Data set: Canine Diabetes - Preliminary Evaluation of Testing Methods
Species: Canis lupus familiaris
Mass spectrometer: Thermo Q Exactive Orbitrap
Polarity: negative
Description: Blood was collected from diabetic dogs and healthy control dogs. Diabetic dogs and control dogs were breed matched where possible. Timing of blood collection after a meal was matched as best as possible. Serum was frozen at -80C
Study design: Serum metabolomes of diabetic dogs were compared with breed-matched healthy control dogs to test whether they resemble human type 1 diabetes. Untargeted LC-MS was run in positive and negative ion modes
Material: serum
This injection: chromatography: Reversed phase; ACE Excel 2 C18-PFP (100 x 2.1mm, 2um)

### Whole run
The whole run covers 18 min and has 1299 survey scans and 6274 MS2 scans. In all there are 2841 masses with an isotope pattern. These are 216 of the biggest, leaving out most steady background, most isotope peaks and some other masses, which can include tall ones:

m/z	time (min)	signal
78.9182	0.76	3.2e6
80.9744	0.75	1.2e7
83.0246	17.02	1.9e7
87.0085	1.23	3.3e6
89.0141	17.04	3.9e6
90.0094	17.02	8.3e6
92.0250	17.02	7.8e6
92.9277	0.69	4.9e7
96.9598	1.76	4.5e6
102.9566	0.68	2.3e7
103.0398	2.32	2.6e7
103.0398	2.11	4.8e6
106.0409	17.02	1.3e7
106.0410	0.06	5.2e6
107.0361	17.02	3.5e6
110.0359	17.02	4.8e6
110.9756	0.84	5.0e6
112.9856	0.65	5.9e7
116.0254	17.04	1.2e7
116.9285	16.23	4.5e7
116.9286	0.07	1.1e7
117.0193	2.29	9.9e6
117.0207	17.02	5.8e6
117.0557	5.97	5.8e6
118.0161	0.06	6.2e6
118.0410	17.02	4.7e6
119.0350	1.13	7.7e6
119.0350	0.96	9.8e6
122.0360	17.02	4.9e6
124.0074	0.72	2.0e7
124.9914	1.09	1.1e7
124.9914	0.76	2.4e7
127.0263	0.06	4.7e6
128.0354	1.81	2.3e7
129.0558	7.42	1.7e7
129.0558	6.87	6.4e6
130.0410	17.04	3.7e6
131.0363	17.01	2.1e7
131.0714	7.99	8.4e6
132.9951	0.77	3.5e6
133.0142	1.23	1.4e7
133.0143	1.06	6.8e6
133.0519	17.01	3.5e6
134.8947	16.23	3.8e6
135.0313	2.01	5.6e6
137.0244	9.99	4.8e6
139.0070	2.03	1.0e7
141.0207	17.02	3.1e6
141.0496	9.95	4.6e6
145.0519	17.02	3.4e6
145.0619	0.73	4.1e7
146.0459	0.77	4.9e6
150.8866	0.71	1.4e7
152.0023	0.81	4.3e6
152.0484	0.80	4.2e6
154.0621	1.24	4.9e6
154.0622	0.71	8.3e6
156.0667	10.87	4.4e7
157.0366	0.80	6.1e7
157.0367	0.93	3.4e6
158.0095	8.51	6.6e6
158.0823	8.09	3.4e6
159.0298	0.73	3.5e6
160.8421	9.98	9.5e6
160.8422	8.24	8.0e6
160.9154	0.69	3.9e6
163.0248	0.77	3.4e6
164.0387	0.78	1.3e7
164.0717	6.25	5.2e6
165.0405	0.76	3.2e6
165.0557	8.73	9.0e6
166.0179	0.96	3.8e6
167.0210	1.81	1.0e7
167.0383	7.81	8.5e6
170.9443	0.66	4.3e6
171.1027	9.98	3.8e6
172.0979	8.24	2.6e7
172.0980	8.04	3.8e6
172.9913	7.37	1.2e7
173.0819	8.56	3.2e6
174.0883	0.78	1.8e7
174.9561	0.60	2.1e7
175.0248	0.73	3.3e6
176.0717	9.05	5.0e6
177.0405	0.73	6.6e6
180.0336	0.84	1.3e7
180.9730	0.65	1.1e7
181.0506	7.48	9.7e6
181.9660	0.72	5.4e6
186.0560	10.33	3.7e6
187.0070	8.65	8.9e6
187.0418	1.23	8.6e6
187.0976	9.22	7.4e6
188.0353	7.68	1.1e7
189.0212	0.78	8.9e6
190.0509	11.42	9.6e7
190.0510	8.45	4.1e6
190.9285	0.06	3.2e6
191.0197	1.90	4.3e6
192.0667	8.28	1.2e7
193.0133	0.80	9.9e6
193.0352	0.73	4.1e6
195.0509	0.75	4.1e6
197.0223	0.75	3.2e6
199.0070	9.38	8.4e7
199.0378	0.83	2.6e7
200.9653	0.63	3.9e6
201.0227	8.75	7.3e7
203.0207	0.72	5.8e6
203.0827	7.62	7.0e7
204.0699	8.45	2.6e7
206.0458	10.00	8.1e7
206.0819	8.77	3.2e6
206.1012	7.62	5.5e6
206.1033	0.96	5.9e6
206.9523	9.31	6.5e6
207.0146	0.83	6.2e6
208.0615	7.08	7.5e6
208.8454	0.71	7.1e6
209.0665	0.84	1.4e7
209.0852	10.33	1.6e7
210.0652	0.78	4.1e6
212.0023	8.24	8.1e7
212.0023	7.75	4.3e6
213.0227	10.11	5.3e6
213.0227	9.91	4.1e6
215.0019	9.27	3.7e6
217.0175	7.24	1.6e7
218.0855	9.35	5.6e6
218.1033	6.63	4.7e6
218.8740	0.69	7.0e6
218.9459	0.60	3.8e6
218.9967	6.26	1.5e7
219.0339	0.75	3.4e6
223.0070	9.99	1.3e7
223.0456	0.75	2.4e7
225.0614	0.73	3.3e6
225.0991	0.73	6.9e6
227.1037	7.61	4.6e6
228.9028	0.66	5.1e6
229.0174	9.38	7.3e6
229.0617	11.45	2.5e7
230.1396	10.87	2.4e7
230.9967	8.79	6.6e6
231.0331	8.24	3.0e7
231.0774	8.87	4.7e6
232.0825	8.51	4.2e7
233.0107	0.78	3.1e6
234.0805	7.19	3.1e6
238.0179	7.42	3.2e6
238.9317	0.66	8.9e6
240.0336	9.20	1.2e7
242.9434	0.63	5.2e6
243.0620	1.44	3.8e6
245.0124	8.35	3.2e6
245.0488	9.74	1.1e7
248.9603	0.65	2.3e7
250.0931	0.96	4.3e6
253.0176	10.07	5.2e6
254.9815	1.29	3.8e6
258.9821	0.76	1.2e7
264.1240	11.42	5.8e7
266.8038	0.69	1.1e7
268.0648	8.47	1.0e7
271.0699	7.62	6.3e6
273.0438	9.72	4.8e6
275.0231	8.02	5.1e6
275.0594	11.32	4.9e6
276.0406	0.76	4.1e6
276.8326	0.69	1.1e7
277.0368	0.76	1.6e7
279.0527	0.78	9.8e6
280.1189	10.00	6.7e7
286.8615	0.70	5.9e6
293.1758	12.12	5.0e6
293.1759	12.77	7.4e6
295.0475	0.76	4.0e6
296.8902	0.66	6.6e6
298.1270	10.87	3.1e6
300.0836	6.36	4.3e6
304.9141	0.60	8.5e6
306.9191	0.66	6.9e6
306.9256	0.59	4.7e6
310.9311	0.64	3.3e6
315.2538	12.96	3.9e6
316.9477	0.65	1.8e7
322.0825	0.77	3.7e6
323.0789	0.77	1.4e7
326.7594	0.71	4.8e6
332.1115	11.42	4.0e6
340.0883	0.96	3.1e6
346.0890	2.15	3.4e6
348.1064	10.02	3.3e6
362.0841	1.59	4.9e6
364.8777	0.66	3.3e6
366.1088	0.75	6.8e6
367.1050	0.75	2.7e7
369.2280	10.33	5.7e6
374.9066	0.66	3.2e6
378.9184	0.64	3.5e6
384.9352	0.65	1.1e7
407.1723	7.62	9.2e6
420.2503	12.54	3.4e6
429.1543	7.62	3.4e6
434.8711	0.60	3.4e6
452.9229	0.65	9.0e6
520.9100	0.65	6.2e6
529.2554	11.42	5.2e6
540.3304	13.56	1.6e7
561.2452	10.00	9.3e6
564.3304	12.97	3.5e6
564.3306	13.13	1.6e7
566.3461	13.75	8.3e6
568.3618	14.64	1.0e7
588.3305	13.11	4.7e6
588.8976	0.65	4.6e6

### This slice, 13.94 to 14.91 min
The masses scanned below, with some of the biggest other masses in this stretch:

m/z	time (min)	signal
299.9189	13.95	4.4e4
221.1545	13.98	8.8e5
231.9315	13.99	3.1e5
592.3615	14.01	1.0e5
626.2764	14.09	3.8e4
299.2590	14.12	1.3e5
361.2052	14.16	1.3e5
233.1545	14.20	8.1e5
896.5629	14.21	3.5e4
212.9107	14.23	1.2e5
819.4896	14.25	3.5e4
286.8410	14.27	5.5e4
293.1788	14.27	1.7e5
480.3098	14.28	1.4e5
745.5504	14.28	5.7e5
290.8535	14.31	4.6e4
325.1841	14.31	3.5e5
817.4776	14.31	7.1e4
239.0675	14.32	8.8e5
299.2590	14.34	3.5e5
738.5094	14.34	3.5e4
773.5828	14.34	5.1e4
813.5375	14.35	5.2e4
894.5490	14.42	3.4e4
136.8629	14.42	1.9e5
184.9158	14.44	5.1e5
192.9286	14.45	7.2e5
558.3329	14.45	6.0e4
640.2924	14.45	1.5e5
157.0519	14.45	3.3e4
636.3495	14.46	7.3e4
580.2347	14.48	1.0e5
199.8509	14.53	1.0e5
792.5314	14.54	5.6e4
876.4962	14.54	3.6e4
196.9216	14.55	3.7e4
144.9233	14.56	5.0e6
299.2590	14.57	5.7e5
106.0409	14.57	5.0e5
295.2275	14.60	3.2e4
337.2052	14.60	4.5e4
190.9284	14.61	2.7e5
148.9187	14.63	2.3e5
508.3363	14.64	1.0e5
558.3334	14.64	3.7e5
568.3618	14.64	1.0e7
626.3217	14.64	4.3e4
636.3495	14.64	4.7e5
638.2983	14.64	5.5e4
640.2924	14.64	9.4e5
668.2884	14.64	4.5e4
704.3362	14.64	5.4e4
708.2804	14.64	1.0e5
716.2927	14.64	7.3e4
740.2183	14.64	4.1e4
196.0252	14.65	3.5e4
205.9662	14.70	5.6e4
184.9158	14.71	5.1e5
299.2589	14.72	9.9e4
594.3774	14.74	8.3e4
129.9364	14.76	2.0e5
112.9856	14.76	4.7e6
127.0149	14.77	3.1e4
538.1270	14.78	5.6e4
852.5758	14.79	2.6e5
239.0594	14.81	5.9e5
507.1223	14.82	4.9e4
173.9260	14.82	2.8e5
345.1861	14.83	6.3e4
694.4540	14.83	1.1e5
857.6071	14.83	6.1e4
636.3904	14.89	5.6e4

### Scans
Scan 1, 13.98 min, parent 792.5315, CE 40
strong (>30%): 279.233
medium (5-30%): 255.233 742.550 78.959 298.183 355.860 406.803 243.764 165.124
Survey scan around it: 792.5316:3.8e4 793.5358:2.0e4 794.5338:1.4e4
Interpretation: Ion C42H80ClNO8P-, likely [M+Cl]- of C42H80NO8P; structure open. Class: Glycerophospholipids.

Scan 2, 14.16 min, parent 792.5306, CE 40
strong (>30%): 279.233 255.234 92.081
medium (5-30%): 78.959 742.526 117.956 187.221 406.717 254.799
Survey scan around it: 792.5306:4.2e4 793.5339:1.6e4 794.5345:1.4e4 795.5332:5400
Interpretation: Assigned ions: 279.233 C18H31O2-, 255.234 C16H31O2-. Ion C42H80ClNO8P-, likely [M+Cl]- of C42H80NO8P; structure open. Class: Glycerophospholipids.

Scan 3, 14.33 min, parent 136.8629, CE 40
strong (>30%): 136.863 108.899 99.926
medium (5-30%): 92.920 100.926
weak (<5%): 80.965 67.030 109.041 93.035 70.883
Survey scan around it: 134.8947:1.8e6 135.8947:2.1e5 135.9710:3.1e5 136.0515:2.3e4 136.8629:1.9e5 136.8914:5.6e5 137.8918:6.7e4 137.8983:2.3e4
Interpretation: Likely inorganic or metal-containing ion. The spectrum may be mixed.

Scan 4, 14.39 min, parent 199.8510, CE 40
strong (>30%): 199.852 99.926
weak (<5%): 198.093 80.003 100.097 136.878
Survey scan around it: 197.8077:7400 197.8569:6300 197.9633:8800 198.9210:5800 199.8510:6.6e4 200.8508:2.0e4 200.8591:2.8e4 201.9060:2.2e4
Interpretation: Likely inorganic or metal-containing ion. A better scan would help confirm this.

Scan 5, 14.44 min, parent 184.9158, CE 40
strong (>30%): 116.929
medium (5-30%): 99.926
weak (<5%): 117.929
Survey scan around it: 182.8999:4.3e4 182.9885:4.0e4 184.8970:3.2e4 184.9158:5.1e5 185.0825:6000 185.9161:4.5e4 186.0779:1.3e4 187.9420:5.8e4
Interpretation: Likely inorganic or metal-containing ion.

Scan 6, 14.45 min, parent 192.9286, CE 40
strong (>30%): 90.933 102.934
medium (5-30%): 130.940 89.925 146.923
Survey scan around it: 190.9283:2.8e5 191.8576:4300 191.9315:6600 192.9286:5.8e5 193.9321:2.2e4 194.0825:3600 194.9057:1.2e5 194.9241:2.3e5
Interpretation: Likely inorganic or metal-containing ion.

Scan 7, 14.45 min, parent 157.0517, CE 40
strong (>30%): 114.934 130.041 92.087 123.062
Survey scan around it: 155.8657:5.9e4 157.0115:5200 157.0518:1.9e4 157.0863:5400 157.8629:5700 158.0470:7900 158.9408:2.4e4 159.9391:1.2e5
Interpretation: Ion formula probably C8H5N4-. A better scan would help confirm this. Some main peaks are unassigned, so the spectrum may be mixed.

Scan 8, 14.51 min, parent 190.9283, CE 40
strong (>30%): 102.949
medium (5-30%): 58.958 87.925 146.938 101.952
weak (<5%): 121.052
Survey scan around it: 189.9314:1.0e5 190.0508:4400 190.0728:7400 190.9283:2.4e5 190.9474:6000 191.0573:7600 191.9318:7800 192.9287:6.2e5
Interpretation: Likely inorganic or metal-containing ion.

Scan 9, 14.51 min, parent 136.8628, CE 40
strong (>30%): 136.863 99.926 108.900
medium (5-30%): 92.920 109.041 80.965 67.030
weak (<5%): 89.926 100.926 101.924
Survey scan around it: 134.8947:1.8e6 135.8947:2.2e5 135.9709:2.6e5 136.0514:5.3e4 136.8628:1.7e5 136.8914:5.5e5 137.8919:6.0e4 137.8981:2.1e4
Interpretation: Likely inorganic or metal-containing ion. The spectrum may be mixed.

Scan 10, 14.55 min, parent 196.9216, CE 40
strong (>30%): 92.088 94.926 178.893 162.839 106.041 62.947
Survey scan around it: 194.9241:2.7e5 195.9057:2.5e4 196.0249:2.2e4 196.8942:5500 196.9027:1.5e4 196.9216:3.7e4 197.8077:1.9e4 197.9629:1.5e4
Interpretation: Likely inorganic or metal-containing ion.

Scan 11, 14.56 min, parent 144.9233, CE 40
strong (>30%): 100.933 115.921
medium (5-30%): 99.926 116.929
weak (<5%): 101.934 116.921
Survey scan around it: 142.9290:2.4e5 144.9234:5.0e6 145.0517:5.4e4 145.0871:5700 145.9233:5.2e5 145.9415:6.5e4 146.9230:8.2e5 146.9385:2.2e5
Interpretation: Likely inorganic or metal-containing ion.

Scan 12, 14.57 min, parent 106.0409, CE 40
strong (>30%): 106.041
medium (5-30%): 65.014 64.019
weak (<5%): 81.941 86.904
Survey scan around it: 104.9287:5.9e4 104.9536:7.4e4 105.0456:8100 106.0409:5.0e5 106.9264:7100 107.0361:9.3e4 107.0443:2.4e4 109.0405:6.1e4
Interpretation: Ion C5H4N3-, likely [M-H]- of C5H5N3; structure open.

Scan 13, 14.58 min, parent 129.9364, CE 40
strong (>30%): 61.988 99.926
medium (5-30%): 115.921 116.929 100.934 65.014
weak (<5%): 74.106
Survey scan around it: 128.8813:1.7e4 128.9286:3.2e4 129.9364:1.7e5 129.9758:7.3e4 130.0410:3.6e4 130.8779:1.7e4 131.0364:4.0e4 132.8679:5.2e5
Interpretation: Likely inorganic or metal-containing ion.

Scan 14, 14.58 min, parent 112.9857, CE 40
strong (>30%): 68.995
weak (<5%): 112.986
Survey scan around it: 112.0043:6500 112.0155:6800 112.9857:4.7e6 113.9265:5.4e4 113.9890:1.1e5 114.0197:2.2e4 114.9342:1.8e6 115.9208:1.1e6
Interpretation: Ion C2F3O2-, likely [M-H]- of C2HF3O2; structure open.
Possible structures for C2HF3O2 [M-H]- (probability): 0.15 Trifluoroacetic acid, O=C(O)C(F)(F)F | 0.06 2,2-difluoro-2-hydroxyacetyl fluoride, O=C(F)C(O)(F)F | 0.79 none of these

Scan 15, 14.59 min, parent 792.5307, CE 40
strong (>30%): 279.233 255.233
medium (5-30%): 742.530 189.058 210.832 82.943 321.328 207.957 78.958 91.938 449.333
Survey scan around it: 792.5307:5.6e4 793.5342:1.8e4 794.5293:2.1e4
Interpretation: Ion C42H80ClNO8P-, likely [M+Cl]- of C42H80NO8P; structure open. Class: Glycerophospholipids.

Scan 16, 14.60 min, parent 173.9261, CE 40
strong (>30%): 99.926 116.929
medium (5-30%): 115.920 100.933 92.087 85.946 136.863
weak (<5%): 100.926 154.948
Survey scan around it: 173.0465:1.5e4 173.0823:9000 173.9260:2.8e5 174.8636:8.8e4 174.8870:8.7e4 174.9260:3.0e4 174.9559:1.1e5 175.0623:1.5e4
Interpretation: Likely inorganic or metal-containing ion.

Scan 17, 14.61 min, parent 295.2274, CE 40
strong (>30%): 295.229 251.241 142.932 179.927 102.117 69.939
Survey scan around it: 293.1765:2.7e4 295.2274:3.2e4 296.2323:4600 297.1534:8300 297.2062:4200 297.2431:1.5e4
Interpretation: Ion formula probably C18H31O3-. A better scan would help confirm this. Some main peaks are unassigned, so the spectrum may be mixed.

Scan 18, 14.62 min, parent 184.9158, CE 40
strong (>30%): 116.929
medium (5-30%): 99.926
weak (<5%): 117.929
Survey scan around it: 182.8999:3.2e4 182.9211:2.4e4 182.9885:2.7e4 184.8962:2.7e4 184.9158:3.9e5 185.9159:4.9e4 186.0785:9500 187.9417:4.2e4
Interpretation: Likely inorganic or metal-containing ion.

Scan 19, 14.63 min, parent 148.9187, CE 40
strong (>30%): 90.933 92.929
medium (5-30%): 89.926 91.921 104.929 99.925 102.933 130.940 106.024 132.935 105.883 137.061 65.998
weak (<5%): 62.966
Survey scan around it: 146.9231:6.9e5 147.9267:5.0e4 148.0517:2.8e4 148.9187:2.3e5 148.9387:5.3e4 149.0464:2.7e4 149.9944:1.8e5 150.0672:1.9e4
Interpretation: Likely inorganic or metal-containing ion.

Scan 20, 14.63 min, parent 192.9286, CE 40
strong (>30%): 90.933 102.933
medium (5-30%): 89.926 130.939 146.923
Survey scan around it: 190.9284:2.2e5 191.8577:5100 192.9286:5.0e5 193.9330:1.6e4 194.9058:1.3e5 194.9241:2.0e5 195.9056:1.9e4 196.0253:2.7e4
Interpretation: Likely inorganic or metal-containing ion.

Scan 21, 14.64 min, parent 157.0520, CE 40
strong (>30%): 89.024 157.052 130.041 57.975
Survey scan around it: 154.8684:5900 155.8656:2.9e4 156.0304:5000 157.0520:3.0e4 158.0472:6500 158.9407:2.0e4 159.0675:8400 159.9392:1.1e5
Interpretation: Ion formula probably C8H5N4-. A better scan would help confirm this. Some main peaks are unassigned, so the spectrum may be mixed.

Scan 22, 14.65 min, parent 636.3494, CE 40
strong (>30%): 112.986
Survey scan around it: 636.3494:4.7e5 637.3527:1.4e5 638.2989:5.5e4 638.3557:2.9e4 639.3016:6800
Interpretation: Ion formula probably C28H56NNaO11P-. This ion alone may not settle the call.

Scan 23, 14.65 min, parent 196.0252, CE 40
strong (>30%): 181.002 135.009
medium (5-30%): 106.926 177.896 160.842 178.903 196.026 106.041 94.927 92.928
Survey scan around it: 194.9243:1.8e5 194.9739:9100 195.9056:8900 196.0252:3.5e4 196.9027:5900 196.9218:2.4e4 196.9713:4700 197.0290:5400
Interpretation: Ion C8H6NO5-, likely [M-H]- of C8H7NO5; structure open. Class: Benzene and substituted derivatives.
Possible structures for C8H7NO5 [M-H]- (probability): 0.33 5-Nitrovanillin, COc1cc(C=O)cc([N+](=O)[O-])c1O | 0.11 (4-hydroxy-3-methoxyphenyl)-nitromethanone, COc1cc(C(=O)[N+](=O)[O-])ccc1O | 0.03 (2-hydroxy-3-methoxyphenyl)-nitromethanone, COc1cccc(C(=O)[N+](=O)[O-])c1O | 0.53 none of these

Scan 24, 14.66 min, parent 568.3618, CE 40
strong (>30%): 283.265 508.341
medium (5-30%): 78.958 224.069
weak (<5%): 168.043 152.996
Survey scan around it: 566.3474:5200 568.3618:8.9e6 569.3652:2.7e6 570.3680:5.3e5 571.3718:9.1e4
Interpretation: Fragments: 508.341 C25H51NO7P-, 283.265 C18H35O2-, 78.958 O3P-. lysophosphatidylcholine; LPC 18:0; C26H54NO7P; [M+HCOO]-. The spectrum gives chain length, not branching or attachment site.

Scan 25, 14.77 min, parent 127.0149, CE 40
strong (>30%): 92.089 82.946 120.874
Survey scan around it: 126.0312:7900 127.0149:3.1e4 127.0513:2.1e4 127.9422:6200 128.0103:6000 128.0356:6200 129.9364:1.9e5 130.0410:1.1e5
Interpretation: Ion formula probably C4H3N2O3-. Some main peaks are unassigned, so the spectrum may be mixed.

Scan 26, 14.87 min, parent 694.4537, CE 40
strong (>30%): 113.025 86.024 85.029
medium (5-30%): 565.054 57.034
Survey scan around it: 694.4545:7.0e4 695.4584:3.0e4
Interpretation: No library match. Candidate ion formulas, none certain: C38H64NO10-, score 0.87. If right, neutral C38H65NO10, [M-H]-. Assuming C38H64NO10-: fragments: 113.025 C5H5O3-, 86.024 C3H4NO2-, 85.029 C4H5O2-, 57.034 C3H5O-.

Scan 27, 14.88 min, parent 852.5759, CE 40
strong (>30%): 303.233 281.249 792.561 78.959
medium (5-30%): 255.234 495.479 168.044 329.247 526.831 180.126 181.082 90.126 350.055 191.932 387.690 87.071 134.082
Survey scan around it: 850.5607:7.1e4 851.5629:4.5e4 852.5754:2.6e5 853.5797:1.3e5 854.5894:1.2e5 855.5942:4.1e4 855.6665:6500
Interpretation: Ion C47H83NO10P-, likely [M+HCOO]- of C46H82NO8P; structure open. Class: Glycerophospholipids.

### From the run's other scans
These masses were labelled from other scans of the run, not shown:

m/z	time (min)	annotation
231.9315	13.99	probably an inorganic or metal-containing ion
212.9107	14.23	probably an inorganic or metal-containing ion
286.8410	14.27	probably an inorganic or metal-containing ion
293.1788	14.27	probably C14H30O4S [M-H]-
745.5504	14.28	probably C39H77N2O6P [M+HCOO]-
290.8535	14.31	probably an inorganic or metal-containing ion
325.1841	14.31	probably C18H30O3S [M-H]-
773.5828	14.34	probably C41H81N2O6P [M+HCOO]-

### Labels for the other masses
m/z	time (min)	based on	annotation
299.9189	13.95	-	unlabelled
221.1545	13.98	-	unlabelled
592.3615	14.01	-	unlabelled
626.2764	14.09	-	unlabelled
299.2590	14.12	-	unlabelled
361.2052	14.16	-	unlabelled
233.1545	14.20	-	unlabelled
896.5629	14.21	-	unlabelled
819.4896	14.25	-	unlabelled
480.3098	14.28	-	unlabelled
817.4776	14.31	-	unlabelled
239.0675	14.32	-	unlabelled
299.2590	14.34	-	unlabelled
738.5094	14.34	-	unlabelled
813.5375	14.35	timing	probably [M+HCOO+HCOONa]- of the molecule that gives 745.5504 (C39H77N2O6P)
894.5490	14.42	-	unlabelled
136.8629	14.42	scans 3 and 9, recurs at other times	probably an inorganic or metal-containing ion (perhaps background, or a peak's tail)
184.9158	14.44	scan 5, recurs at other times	probably an inorganic or metal-containing ion (perhaps background, or a peak's tail)
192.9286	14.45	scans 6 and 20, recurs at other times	probably an inorganic or metal-containing ion (perhaps background, or a peak's tail)
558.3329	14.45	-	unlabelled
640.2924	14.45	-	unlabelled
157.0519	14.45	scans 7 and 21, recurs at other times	tentatively C8H5N4- (the spectrum may be mixed) (perhaps background, or a peak's tail)
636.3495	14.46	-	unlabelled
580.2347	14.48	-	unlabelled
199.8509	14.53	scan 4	probably an inorganic or metal-containing ion
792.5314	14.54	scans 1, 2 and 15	probably C42H80NO8P [M+Cl]-
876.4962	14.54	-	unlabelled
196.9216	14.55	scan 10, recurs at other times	probably an inorganic or metal-containing ion (perhaps background, or a peak's tail)
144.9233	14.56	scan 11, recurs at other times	probably an inorganic or metal-containing ion (perhaps background, or a peak's tail)
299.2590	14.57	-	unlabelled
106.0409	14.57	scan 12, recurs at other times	probably C5H5N3 [M-H]- (perhaps background, or a peak's tail)
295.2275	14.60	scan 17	tentatively C18H31O3- (the spectrum may be mixed)
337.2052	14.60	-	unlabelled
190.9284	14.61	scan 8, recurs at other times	probably an inorganic or metal-containing ion (perhaps background, or a peak's tail)
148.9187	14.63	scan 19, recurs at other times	probably an inorganic or metal-containing ion (perhaps background, or a peak's tail)
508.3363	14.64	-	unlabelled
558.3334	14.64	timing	probably [M+Cl]- of the molecule that gives 568.3618 (LPC 18:0)
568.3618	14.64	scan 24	LPC 18:0, C26H54NO7P [M+HCOO]-
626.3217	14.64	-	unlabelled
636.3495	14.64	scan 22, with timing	probably [M+HCOO+HCOONa]- of the molecule that gives 568.3618 (LPC 18:0)
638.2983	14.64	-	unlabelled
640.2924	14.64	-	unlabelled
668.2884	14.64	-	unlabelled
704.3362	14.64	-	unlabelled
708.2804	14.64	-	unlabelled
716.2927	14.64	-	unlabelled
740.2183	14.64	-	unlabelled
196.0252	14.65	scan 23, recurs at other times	probably C8H7NO5 [M-H]- (perhaps background, or a peak's tail)
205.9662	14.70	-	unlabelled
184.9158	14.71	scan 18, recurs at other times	probably an inorganic or metal-containing ion (perhaps background, or a peak's tail)
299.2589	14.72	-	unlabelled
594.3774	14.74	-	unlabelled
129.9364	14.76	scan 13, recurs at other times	probably an inorganic or metal-containing ion (perhaps background, or a peak's tail)
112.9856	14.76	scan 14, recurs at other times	probably C2HF3O2 [M-H]- (perhaps background, or a peak's tail)
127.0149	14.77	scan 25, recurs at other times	tentatively C4H3N2O3- (the spectrum may be mixed) (perhaps background, or a peak's tail)
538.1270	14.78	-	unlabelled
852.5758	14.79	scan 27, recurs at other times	probably C46H82NO8P [M+HCOO]- (perhaps background, or a peak's tail)
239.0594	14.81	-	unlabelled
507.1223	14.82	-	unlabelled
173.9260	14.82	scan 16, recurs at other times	probably an inorganic or metal-containing ion (perhaps background, or a peak's tail)
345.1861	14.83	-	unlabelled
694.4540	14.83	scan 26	unlabelled
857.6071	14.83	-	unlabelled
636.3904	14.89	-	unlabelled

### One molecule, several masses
- At 14.28 min, 2 masses probably come from one molecule, C39H77N2O6P: 745.5504 [M+HCOO]- and 813.5375 [M+HCOO+HCOONa]-.
- At 14.64 min, 3 masses probably come from one molecule, LPC 18:0 (C26H54NO7P): 568.3618 [M+HCOO]-, 558.3334 [M+Cl]- and 636.3495 [M+HCOO+HCOONa]-.